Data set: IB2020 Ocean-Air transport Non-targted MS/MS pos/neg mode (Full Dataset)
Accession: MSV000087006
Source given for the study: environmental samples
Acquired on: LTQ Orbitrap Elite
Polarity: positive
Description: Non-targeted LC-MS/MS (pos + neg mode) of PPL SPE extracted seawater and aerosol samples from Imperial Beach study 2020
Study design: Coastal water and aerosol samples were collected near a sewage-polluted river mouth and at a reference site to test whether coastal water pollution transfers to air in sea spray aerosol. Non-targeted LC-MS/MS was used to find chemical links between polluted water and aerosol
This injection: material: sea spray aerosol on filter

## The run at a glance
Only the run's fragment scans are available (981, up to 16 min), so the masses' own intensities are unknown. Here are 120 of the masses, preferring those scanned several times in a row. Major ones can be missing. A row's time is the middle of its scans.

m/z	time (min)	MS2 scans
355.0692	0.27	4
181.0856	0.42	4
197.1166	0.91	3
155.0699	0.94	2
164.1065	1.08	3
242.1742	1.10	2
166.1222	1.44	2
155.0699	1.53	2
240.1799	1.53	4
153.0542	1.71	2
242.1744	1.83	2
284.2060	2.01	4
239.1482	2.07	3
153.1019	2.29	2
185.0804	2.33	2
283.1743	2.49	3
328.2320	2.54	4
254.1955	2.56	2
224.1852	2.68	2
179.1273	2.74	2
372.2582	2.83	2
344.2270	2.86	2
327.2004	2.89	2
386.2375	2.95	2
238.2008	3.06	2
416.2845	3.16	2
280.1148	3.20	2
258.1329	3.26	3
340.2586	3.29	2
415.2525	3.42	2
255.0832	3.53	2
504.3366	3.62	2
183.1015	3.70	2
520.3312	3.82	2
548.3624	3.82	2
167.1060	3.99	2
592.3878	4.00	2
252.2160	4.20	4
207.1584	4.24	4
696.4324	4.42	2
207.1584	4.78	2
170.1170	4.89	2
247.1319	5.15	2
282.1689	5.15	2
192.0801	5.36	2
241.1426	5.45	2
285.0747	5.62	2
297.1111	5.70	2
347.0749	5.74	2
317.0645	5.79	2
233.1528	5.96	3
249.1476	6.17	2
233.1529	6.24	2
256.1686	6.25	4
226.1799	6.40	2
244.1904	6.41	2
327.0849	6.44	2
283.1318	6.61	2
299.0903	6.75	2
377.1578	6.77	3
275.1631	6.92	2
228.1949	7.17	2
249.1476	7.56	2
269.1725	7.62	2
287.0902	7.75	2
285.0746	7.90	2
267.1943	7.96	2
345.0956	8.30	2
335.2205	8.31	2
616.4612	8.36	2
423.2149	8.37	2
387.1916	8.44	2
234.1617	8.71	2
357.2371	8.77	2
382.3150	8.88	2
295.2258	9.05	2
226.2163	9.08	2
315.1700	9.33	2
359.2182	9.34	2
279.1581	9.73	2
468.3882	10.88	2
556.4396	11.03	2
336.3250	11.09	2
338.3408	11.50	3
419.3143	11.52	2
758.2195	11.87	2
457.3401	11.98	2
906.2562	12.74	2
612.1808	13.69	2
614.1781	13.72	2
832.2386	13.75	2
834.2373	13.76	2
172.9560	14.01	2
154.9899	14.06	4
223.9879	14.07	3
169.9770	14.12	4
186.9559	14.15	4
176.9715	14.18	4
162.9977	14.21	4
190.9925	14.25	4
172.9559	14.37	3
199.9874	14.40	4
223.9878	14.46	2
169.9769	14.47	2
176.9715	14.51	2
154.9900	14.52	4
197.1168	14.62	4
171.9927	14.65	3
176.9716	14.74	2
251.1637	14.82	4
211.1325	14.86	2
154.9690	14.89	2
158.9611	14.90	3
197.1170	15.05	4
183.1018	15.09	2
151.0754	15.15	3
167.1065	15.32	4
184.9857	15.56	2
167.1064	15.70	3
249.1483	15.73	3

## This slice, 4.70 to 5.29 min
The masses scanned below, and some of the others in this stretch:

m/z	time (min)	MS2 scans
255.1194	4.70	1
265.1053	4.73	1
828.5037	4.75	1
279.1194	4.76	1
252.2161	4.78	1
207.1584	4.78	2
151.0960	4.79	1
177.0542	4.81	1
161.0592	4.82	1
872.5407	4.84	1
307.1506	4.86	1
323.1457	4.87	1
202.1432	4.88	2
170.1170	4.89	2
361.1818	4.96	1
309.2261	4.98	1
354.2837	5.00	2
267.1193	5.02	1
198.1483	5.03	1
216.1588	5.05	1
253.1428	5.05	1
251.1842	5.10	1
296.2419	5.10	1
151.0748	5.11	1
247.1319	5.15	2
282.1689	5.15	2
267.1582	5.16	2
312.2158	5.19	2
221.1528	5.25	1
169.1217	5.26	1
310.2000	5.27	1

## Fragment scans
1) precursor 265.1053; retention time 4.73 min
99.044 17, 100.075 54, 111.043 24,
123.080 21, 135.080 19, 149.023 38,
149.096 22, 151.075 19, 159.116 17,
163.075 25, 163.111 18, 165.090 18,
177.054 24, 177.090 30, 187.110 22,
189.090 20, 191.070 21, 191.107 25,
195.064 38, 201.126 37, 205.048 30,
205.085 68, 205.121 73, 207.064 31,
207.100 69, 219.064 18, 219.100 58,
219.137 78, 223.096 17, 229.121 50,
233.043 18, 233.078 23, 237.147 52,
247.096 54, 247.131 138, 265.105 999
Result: Losses from the precursor: CH4O to 233.078, CH2O2 to 219.100, C2H6O to 219.064, C2H4O2 to 205.085. By mass alone: 163.111 C11H15O+, 159.116 C12H15+, 149.096 C10H13O+, 149.023 C8H5O3+, 135.080 C9H11O+, 123.080 C8H11O+, 111.043 C6H7O2+, 100.075 C5H10NO+, 99.044 C5H7O2+. Formula: undetermined. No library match.

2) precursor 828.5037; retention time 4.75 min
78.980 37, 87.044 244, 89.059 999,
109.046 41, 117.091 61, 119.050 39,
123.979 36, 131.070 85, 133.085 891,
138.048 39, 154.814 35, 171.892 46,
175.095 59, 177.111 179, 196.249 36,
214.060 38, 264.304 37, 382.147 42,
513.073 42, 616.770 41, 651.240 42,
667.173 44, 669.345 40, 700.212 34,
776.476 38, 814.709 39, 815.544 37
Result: By mass alone: 133.085 C6H13O3+, 131.070 C6H11O3+, 89.059 C4H9O2+, 87.044 C4H7O2+. Formula: undetermined. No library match.

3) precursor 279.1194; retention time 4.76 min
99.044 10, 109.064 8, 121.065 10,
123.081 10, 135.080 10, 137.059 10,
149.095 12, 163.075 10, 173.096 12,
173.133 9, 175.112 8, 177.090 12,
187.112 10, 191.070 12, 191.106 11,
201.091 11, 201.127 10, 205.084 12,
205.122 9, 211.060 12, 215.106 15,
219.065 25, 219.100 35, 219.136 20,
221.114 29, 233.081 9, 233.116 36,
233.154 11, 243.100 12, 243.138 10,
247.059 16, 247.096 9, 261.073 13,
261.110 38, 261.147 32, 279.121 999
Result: Ion formula C13H20NaO5+; adduct and structure open. This ion alone may not settle the call.

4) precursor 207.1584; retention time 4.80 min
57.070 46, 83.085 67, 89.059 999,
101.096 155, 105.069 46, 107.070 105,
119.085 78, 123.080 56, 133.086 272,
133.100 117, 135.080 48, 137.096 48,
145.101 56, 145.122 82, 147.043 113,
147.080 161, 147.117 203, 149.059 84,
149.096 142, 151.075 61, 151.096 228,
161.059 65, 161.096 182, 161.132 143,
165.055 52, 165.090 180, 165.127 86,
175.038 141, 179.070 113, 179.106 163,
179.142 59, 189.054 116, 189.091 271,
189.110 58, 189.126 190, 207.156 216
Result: [M+H]+ of C10H22O4; best candidate, uncertain: Triethylene glycol monobutyl ether, CCCCOCCOCCOCCO.

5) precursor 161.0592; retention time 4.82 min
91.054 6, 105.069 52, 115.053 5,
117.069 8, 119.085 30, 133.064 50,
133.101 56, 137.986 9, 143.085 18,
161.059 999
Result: Ion formula C10H9O2+; adduct and structure open. Confidence 1.00.
Peak formulas, by exact mass: m/z 161.059 C10H9O2+ precursor; m/z 133.064 C9H9O+ loss of CO; m/z 117.069 C9H9+ loss of CO2; m/z 115.053 C9H7+ loss of CH2O2; m/z 105.069 C8H9+ loss of C2O2; m/z 91.054 C7H7+ loss of C3H2O2

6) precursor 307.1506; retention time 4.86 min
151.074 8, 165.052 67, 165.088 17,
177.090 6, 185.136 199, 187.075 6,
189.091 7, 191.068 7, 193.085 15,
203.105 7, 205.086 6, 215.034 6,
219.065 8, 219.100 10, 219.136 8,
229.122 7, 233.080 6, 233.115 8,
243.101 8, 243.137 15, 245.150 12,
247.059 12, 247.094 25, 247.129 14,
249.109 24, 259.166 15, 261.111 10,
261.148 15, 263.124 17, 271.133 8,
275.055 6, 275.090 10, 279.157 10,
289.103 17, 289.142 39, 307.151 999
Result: Best ion formula, uncertain: C15H24NaO5+.

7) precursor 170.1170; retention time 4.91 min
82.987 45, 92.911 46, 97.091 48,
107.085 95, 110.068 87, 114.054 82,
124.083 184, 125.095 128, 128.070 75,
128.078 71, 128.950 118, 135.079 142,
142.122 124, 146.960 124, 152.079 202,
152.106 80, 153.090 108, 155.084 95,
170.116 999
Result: Ion formula C9H16NO2+; adduct and structure open. May be an in-source fragment.

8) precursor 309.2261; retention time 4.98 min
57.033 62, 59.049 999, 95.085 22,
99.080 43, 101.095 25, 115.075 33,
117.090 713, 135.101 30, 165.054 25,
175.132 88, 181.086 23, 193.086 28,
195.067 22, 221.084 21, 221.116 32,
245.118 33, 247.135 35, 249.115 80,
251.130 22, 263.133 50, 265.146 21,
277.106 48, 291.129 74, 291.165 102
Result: Likely formula C15H32O6 ([M+H]+, ion C15H33O6+). Confidence 0.98. Likely class: Organooxygen compounds.
Peak formulas, by exact mass: m/z 175.132 C9H19O3+; m/z 117.090 C6H13O2+; m/z 99.080 C6H11O+; m/z 59.049 C3H7O+; m/z 57.033 C3H5O+

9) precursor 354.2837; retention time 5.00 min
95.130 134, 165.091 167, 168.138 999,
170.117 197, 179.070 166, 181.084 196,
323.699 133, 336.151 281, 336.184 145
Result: Ion formula C17H40NO6+; adduct and structure open. A better scan would help confirm this. Confidence 0.93.
Peak formulas, by exact mass: m/z 170.117 C9H16NO2+; m/z 168.138 C10H18NO+; m/z 165.091 C10H13O2+

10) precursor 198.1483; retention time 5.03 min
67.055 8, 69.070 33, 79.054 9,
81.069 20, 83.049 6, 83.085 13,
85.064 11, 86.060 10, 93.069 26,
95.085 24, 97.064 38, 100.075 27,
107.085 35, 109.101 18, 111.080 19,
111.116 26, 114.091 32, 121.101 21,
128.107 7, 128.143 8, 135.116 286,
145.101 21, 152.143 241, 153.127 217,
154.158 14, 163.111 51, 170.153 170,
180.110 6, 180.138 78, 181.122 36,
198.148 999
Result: Ion formula C11H20NO2+; adduct and structure open. Confidence 1.00.
Peak formulas, by exact mass: m/z 198.148 C11H20NO2+ precursor; m/z 181.122 C11H17O2+ loss of NH3; m/z 180.138 C11H18NO+ loss of H2O; m/z 170.153 C10H20NO+ loss of CO; m/z 163.111 C11H15O+ loss of H2O + NH3; m/z 154.158 C10H20N+ loss of CO2; m/z 153.127 C10H17O+ loss of CH3NO; m/z 152.143 C10H18N+ loss of CH2O2; m/z 145.101 C11H13+ loss of 2 H2O + NH3; m/z 135.116 C10H15+ loss of CH5NO2; m/z 121.101 C9H13+ loss of C2H7NO2; m/z 114.091 C6H12NO+ loss of C5H8O; m/z 111.116 C8H15+ loss of C3H5NO2; m/z 111.080 C7H11O+ loss of C4H9NO; m/z 109.101 C8H13+ loss of C3H7NO2; m/z 107.085 C8H11+ loss of C3H9NO2; m/z 100.075 C5H10NO+ loss of C6H10O; m/z 97.064 C6H9O+; m/z 95.085 C7H11+; m/z 93.069 C7H9+; m/z 83.085 C6H11+; m/z 81.069 C6H9+; m/z 69.070 C5H9+

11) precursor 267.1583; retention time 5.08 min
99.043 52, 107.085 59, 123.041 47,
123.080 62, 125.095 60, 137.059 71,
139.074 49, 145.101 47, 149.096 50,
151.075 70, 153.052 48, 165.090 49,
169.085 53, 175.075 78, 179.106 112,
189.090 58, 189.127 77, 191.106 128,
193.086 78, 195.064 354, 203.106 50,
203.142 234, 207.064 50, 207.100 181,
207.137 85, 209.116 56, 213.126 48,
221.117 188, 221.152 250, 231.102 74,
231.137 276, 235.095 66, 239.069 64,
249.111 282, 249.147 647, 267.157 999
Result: Likely formula C15H22O4 ([M+H]+, ion C15H23O4+). Confidence 0.79.
Possible structures for C15H22O4 [M+H]+ (probability): CC1=COC2OC3(C)CCC4C(C)CCC1C24OO3: 21%; Deoxyartemisinin, CC1CCC2C(C)C(=O)OC3OC4(C)CCC1C32O4: 3%; not listed: 76%
Peak formulas, by exact mass: m/z 267.157 C15H23O4+ precursor; m/z 249.147 C15H21O3+ loss of H2O; m/z 231.137 C15H19O2+ loss of 2 H2O; m/z 221.152 C14H21O2+ loss of CH2O2; m/z 221.117 C13H17O3+ loss of C2H6O; m/z 213.126 C15H17O+ loss of 3 H2O; m/z 209.116 C12H17O3+ loss of C3H6O; m/z 207.137 C13H19O2+ loss of C2H4O2; m/z 207.100 C12H15O3+ loss of C3H8O; m/z 203.142 C14H19O+ loss of CH2O2 + H2O; m/z 203.106 C13H15O2+; m/z 195.064 C10H11O4+ loss of C5H12; m/z 193.086 C11H13O3+ loss of C4H10O; m/z 191.106 C12H15O2+ loss of C3H8O2; m/z 189.127 C13H17O+ loss of C2H6O3; m/z 189.090 C12H13O2+; m/z 179.106 C11H15O2+ loss of C4H8O2; m/z 169.085 C9H13O3+ loss of C6H10O; m/z 165.090 C10H13O2+; m/z 151.075 C9H11O2+; m/z 149.096 C10H13O+; m/z 145.101 C11H13+; m/z 139.074 C8H11O2+; m/z 137.059 C8H9O2+; m/z 125.095 C8H13O+; m/z 123.080 C8H11O+; m/z 107.085 C8H11+; m/z 99.043 C5H7O2+

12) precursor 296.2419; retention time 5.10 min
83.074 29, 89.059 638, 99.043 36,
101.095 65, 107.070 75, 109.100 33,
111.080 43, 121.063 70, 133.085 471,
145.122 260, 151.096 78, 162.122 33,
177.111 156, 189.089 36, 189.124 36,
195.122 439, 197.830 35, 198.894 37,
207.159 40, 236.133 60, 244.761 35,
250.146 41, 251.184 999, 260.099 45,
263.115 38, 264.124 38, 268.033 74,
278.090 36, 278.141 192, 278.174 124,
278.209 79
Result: Likely formula C14H30O5 ([M+NH4]+, ion C14H34NO5+). Confidence 0.96.
Possible structures for C14H30O5 [M+NH4]+ (probability): 1-[2-[2-[2-(2-ethoxyethoxy)ethoxy]ethoxy]ethoxy]butane, CCCCOCCOCCOCCOCCOCC: 36%; not listed: 64%
Peak formulas, by exact mass: m/z 251.184 C12H27O5+ loss of C2H7N; m/z 207.159 C10H23O4+ loss of C4H11NO; m/z 195.122 C8H19O5+; m/z 151.096 C6H15O4+; m/z 145.122 C8H17O2+; m/z 133.085 C6H13O3+; m/z 111.080 C7H11O+; m/z 107.070 C4H11O3+; m/z 101.095 C6H13O+; m/z 89.059 C4H9O2+

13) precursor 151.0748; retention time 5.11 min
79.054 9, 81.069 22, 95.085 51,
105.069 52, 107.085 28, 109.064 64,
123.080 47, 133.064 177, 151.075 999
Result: Ion formula C9H11O2+; adduct and structure open. Confidence 1.00.
Peak formulas, by exact mass: m/z 151.075 C9H11O2+ precursor; m/z 133.064 C9H9O+ loss of H2O; m/z 123.080 C8H11O+ loss of CO; m/z 109.064 C7H9O+ loss of C2H2O; m/z 107.085 C8H11+ loss of CO2; m/z 105.069 C8H9+ loss of CH2O2; m/z 95.085 C7H11+ loss of C2O2; m/z 81.069 C6H9+ loss of C3H2O2; m/z 79.054 C6H7+ loss of C3H4O2

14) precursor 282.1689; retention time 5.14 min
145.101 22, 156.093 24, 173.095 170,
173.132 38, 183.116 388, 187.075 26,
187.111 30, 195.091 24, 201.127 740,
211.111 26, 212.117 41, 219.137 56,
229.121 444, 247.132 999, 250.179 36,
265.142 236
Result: Ion formula C15H24NO4+; adduct and structure open. Confidence 1.00.
Peak formulas, by exact mass: m/z 265.142 C15H21O4+ loss of NH3; m/z 247.132 C15H19O3+ loss of H2O + NH3; m/z 229.121 C15H17O2+ loss of 2 H2O + NH3; m/z 219.137 C14H19O2+ loss of CH5NO2; m/z 201.127 C14H17O+; m/z 183.116 C14H15+; m/z 173.095 C12H13O+

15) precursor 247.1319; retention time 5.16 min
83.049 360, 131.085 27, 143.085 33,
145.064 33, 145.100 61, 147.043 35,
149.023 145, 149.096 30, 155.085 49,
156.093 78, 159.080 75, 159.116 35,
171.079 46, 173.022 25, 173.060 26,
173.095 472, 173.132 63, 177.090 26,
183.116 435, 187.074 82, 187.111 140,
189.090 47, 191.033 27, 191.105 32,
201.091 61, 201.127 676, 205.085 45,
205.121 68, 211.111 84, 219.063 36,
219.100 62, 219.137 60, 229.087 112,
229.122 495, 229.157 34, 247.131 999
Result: Ion formula C15H19O3+; adduct and structure open. Confidence 1.00. Likely class: Prenol lipids.
Peak formulas, by exact mass: m/z 247.131 C15H19O3+ precursor; m/z 229.122 C15H17O2+ loss of H2O; m/z 219.137 C14H19O2+ loss of CO; m/z 219.100 C13H15O3+ loss of C2H4; m/z 211.111 C15H15O+ loss of 2 H2O; m/z 205.121 C13H17O2+ loss of C2H2O; m/z 205.085 C12H13O3+ loss of C3H6; m/z 201.127 C14H17O+ loss of CH2O2; m/z 201.091 C13H13O2+ loss of C2H6O; m/z 191.105 C12H15O2+ loss of C3H4O; m/z 189.090 C12H13O2+ loss of C3H6O; m/z 187.111 C13H15O+ loss of C2H4O2; m/z 187.074 C12H11O2+ loss of C3H8O; m/z 183.116 C14H15+ loss of CH2O2 + H2O; m/z 173.132 C13H17+ loss of C2H2O3; m/z 173.095 C12H13O+ loss of C3H6O2; m/z 171.079 C12H11O+ loss of C3H8O2; m/z 159.116 C12H15+ loss of C3H4O3; m/z 159.080 C11H11O+ loss of C4H8O2; m/z 156.093 C12H12+•; m/z 155.085 C12H11+ loss of C3H8O3; m/z 149.096 C10H13O+ loss of C5H6O2; m/z 149.023 C8H5O3+ loss of C7H14; m/z 147.043 C9H7O2+; m/z 145.100 C11H13+; m/z 145.064 C10H9O+; m/z 143.085 C11H11+; m/z 83.049 C5H7O+

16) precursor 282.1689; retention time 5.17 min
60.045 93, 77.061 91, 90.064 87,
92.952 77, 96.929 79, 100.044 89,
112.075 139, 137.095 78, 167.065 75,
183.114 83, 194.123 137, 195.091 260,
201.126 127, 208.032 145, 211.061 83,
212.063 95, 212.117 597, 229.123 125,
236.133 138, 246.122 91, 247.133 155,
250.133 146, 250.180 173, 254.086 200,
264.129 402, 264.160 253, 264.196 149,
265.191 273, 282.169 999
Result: Best ion formula, uncertain: C15H24NO4+.

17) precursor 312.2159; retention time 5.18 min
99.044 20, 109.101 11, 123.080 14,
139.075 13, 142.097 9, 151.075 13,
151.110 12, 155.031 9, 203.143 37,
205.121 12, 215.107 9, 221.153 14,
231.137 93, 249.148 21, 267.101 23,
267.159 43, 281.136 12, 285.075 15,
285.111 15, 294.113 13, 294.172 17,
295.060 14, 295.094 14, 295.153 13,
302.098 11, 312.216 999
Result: Best ion formula, uncertain: C17H30NO4+. Confidence 0.89.
Peak formulas, by exact mass: m/z 312.216 C17H30NO4+ precursor; m/z 267.159 C15H23O4+ loss of C2H7N; m/z 249.148 C15H21O3+; m/z 231.137 C15H19O2+; m/z 221.153 C14H21O2+ loss of C3H9NO2; m/z 203.143 C14H19O+; m/z 151.110 C10H15O+; m/z 151.075 C9H11O2+; m/z 139.075 C8H11O2+; m/z 123.080 C8H11O+; m/z 109.101 C8H13+; m/z 99.044 C5H7O2+

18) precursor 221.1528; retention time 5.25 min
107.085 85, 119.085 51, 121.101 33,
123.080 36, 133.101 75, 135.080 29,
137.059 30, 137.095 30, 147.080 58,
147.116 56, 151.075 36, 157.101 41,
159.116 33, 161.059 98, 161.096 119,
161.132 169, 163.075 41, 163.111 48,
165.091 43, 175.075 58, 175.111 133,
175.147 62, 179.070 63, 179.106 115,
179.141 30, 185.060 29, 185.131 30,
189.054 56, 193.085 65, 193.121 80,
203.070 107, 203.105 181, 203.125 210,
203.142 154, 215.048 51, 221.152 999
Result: Ion formula C14H21O2+; adduct and structure open. Confidence 0.99.
Peak formulas, by exact mass: m/z 221.152 C14H21O2+ precursor; m/z 203.142 C14H19O+ loss of H2O; m/z 193.121 C12H17O2+ loss of C2H4; m/z 185.131 C14H17+ loss of 2 H2O; m/z 179.106 C11H15O2+ loss of C3H6; m/z 175.147 C13H19+ loss of CH2O2; m/z 175.111 C12H15O+ loss of C2H6O; m/z 165.091 C10H13O2+ loss of C4H8; m/z 163.111 C11H15O+ loss of C3H6O; m/z 163.075 C10H11O2+ loss of C4H10; m/z 161.132 C12H17+ loss of C2H4O2; m/z 161.096 C11H13O+ loss of C3H8O; m/z 159.116 C12H15+ loss of C2H6O2; m/z 157.101 C12H13+; m/z 151.075 C9H11O2+ loss of C5H10; m/z 147.116 C11H15+ loss of C3H6O2; m/z 147.080 C10H11O+ loss of C4H10O; m/z 137.095 C9H13O+ loss of C5H8O; m/z 137.059 C8H9O2+ loss of C6H12; m/z 135.080 C9H11O+ loss of C5H10O; m/z 133.101 C10H13+ loss of C4H8O2; m/z 123.080 C8H11O+ loss of C6H10O; m/z 121.101 C9H13+; m/z 119.085 C9H11+; m/z 107.085 C8H11+

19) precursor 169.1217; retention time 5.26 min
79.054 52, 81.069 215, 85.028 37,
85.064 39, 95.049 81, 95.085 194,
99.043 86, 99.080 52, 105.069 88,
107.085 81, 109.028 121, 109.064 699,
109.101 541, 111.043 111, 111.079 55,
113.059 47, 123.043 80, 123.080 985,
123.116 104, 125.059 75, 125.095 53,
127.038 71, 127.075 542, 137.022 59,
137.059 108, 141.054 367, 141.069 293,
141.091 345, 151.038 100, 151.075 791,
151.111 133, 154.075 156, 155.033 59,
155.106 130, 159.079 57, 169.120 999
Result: Likely formula C10H16O2 ([M+H]+, ion C10H17O2+). Confidence 0.89.
Possible structures for C10H16O2 [M+H]+ (probability): diosphenol, CC1=C(O)C(=O)C(C(C)C)CC1: 10%; Geranic acid, CC(C)=CCCC(C)=CC(=O)O: 5%; Massoia lactone, CCCCCC1CC=CC(=O)O1: 4%; not listed: 81%
Peak formulas, by exact mass: m/z 169.120 C10H17O2+ precursor; m/z 155.106 C9H15O2+ loss of CH2; m/z 151.111 C10H15O+ loss of H2O; m/z 141.091 C8H13O2+ loss of C2H4; m/z 127.075 C7H11O2+ loss of C3H6; m/z 125.095 C8H13O+ loss of C2H4O; m/z 125.059 C7H9O2+ loss of C3H8; m/z 123.116 C9H15+ loss of CH2O2; m/z 123.080 C8H11O+ loss of C2H6O; m/z 113.059 C6H9O2+ loss of C4H8; m/z 111.079 C7H11O+ loss of C3H6O; m/z 111.043 C6H7O2+ loss of C4H10; m/z 109.101 C8H13+ loss of C2H4O2; m/z 109.064 C7H9O+ loss of C3H8O; m/z 107.085 C8H11+ loss of C2H6O2; m/z 105.069 C8H9+; m/z 99.080 C6H11O+ loss of C4H6O; m/z 99.043 C5H7O2+ loss of C5H10; m/z 95.085 C7H11+ loss of C3H6O2; m/z 95.049 C6H7O+ loss of C4H10O; m/z 81.069 C6H9+ loss of C4H8O2; m/z 79.054 C6H7+ loss of C4H10O2

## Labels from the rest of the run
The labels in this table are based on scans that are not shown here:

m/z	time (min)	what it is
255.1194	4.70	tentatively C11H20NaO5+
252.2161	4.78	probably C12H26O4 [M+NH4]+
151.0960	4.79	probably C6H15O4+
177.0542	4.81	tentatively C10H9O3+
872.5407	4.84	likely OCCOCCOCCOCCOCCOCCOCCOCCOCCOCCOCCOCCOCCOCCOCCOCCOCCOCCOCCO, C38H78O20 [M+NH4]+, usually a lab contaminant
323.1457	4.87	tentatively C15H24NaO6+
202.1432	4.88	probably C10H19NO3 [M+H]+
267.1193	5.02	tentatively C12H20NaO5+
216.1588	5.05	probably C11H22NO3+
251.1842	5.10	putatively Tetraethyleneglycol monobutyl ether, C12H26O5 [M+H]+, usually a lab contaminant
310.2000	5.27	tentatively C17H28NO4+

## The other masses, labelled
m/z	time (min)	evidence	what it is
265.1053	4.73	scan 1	unknown
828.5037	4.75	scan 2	unknown
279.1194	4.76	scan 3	probably C13H20NaO5+
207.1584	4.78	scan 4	tentatively Triethylene glycol monobutyl ether, C10H22O4 [M+H]+, usually a lab contaminant
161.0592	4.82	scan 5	C10H9O2+
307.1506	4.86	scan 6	tentatively C15H24NaO5+
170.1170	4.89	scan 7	probably C9H16NO2+
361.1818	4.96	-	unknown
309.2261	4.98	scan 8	probably C15H32O6 [M+H]+
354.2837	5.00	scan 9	probably C17H40NO6+
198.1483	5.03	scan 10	C11H20NO2+
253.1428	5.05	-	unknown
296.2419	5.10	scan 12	probably C14H30O5 [M+NH4]+
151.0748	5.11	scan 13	C9H11O2+
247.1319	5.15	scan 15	C15H19O3+
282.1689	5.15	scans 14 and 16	C15H24NO4+
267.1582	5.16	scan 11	probably C15H22O4 [M+H]+
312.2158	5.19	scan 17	tentatively C17H30NO4+
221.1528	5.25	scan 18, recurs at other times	C14H21O2+ (perhaps background, or a peak's tail)
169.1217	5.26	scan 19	probably C10H16O2 [M+H]+